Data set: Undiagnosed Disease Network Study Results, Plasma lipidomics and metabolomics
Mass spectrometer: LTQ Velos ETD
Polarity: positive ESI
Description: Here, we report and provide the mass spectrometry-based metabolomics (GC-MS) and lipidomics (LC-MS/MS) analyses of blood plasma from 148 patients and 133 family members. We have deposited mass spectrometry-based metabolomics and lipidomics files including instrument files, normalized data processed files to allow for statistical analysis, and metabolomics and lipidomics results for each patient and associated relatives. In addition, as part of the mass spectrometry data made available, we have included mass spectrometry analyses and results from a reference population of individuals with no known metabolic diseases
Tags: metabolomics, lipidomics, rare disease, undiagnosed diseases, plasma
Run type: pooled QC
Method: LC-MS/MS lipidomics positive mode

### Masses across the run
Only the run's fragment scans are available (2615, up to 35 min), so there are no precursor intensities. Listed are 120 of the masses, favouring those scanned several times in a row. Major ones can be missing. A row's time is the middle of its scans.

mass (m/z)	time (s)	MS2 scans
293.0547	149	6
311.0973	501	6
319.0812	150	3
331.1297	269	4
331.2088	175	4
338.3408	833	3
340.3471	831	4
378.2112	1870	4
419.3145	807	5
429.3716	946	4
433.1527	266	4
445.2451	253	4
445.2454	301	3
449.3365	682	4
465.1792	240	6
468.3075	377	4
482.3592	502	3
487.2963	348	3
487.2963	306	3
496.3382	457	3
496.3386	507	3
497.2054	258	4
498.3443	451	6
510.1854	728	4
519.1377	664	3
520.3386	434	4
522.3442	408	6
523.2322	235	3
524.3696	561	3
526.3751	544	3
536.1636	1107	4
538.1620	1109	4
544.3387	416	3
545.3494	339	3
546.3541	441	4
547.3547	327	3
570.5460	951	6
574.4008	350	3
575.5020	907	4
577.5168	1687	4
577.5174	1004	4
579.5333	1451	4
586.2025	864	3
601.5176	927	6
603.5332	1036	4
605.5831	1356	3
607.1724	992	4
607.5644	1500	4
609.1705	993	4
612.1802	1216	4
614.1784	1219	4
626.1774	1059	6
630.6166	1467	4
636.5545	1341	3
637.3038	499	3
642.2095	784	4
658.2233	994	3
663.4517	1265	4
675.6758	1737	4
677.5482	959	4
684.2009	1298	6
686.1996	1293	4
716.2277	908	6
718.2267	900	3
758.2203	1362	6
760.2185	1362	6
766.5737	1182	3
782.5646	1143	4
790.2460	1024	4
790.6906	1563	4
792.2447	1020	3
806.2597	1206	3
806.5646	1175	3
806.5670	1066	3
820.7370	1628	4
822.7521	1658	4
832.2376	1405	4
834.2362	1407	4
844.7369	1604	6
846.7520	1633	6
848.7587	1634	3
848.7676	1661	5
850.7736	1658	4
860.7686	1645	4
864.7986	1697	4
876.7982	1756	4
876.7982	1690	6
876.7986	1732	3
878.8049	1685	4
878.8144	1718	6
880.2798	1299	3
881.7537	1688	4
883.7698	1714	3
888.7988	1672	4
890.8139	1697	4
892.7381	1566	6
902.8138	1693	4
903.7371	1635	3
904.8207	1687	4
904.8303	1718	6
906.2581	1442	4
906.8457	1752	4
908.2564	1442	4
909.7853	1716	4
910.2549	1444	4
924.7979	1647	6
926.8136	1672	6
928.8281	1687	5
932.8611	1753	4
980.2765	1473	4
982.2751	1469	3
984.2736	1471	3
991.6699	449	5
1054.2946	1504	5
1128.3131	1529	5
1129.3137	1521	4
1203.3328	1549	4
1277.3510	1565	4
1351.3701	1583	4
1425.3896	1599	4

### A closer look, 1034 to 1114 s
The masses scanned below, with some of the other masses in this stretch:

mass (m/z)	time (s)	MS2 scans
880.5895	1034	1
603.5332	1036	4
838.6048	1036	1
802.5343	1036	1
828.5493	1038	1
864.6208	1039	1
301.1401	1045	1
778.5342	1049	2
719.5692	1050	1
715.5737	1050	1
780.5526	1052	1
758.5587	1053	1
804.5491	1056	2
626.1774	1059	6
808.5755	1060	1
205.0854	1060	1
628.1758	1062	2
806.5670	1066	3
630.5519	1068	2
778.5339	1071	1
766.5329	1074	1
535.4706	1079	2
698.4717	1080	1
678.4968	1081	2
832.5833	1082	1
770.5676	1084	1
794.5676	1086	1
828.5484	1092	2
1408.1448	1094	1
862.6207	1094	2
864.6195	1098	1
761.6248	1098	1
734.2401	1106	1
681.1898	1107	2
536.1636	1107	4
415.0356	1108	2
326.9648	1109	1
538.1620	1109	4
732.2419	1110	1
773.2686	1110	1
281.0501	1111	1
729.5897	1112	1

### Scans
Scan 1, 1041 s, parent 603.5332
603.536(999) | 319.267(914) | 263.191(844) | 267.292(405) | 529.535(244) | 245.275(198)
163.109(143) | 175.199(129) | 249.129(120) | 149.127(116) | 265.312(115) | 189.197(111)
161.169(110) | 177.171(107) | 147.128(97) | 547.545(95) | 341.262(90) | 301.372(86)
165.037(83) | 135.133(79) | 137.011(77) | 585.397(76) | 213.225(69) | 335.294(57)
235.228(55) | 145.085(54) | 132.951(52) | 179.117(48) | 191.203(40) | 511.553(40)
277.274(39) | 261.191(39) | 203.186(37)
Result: Tentative composition C39H71O4+. Much of the strong signal is not assigned to this ion.

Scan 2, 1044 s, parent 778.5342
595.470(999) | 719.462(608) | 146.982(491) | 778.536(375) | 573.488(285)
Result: Tentative composition C42H78NNaO8P+. Confidence 0.51. Class: Glycerophospholipids.
Annotated peaks: m/z 146.982 C2H5NaO4P+; m/z 573.488 C37H65O4+; m/z 719.462 C39H69NaO8P+ loss of C3H9N; m/z 778.536 C42H78NNaO8P+ precursor

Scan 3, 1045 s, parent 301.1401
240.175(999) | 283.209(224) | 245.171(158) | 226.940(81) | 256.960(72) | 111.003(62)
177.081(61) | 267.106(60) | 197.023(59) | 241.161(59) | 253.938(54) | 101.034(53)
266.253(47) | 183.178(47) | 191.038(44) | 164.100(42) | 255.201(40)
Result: The ion is C16H22NaO4+. This ion alone may not settle the call.

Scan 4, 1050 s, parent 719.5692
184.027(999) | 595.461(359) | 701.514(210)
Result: Tentative composition C39H80N2O7P+. A better scan would help confirm this.

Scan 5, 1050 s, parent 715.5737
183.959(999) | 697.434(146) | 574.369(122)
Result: Tentative composition C40H80N2O6P+. A better scan would help confirm this. Much of the strong signal is not assigned to this ion.

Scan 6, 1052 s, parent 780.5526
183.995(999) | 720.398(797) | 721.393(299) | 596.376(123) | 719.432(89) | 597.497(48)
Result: Likely the lipid PC 36:5 (C44H78NO8P, [M+H]+).

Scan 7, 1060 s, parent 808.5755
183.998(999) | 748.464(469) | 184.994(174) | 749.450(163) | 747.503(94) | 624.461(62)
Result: Tentative composition C46H81NO8P+. The selected precursor is its M+2 isotope peak.

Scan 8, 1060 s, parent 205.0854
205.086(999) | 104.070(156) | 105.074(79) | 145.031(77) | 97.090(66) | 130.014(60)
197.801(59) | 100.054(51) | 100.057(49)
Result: Tentative composition C12H13O3+. A better scan would help confirm this.

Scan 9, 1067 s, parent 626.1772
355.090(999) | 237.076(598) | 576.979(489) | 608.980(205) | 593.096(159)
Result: Reads as siloxane background ion. A better scan would help confirm this. Confidence 0.93.

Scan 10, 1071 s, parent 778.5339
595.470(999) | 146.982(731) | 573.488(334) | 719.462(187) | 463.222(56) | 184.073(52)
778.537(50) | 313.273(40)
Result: Tentative composition C42H78NNaO8P+. Confidence 0.51.
Annotated peaks: m/z 146.982 C2H5NaO4P+; m/z 313.273 C19H37O3+; m/z 463.222 C23H37NaO6P+; m/z 573.488 C37H65O4+; m/z 719.462 C39H69NaO8P+ loss of C3H9N; m/z 778.537 C42H78NNaO8P+ precursor

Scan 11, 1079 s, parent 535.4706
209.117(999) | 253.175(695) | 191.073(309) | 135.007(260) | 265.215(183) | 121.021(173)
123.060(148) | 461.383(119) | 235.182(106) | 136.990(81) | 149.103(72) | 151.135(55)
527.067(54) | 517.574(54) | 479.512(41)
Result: The ion is C34H63O4+. A better scan would help confirm this.

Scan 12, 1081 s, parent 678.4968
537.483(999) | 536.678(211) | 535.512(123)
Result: Tentative composition C36H71NO8P+. The selected precursor is its M+2 isotope peak.

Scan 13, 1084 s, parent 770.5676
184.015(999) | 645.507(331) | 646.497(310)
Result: Tentative composition C43H81NO8P+. Confidence 0.73.
Annotated peaks: m/z 184.015 C7H7NO3P+

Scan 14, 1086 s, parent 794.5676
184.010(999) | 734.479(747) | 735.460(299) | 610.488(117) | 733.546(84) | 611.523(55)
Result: Tentative composition C45H81NO8P+.

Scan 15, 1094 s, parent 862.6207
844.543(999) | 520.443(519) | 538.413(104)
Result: The ion is C46H88NO13+. A better scan would help confirm this. Much of the strong signal is not assigned to this ion.

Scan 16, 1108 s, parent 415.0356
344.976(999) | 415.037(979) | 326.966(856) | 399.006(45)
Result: Reads as inorganic or metal-containing ion. Confidence 0.80.

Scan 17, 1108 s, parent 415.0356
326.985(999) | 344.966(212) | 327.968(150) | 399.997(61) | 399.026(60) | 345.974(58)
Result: Reads as inorganic or metal-containing ion. A better scan would help confirm this. Confidence 0.78.

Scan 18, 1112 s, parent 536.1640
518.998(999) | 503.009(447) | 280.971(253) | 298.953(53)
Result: Reads as siloxane background ion. A better scan would help confirm this. Confidence 0.93.

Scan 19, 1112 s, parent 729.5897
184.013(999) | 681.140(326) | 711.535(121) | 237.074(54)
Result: Likely formula C41H81N2O6P ([M+H]+, ion C41H82N2O6P+). A better scan would help confirm this. Confidence 0.74.

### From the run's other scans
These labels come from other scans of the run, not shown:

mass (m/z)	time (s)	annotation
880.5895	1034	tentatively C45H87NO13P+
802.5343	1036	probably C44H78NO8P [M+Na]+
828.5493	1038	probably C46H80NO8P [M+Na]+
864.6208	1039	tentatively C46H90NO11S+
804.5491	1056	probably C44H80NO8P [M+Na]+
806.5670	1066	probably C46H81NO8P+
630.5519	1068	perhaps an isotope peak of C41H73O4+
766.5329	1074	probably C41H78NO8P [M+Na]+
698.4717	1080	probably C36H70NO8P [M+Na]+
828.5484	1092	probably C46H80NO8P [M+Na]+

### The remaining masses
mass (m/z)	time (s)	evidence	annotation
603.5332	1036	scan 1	tentatively C39H71O4+ (the spectrum may be mixed)
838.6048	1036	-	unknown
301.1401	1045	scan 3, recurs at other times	probably C16H22NaO4+ (perhaps background, or a peak's tail)
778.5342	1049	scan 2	tentatively C42H78NNaO8P+
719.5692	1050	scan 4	tentatively C39H80N2O7P+
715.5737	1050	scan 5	tentatively C40H80N2O6P+ (the spectrum may be mixed)
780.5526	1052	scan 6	likely PC 36:5, C44H78NO8P [M+H]+
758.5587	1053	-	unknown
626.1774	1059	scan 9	probably a siloxane background ion
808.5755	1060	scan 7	perhaps an isotope peak of C46H81NO8P+
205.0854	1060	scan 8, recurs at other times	tentatively C12H13O3+ (perhaps background, or a peak's tail)
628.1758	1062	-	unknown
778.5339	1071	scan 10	tentatively C42H78NNaO8P+
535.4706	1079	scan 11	probably C34H63O4+
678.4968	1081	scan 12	perhaps an isotope peak of C36H71NO8P+
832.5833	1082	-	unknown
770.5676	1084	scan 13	tentatively C43H81NO8P+
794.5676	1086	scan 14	tentatively C45H81NO8P+
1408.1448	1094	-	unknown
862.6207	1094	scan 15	probably C46H88NO13+ (the spectrum may be mixed)
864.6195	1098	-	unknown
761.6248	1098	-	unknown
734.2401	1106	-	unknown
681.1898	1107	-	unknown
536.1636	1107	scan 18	probably a siloxane background ion
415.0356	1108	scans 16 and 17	probably an inorganic or metal-containing ion
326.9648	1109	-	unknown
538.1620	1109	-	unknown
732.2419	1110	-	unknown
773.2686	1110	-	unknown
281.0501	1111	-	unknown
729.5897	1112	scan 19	probably C41H81N2O6P [M+H]+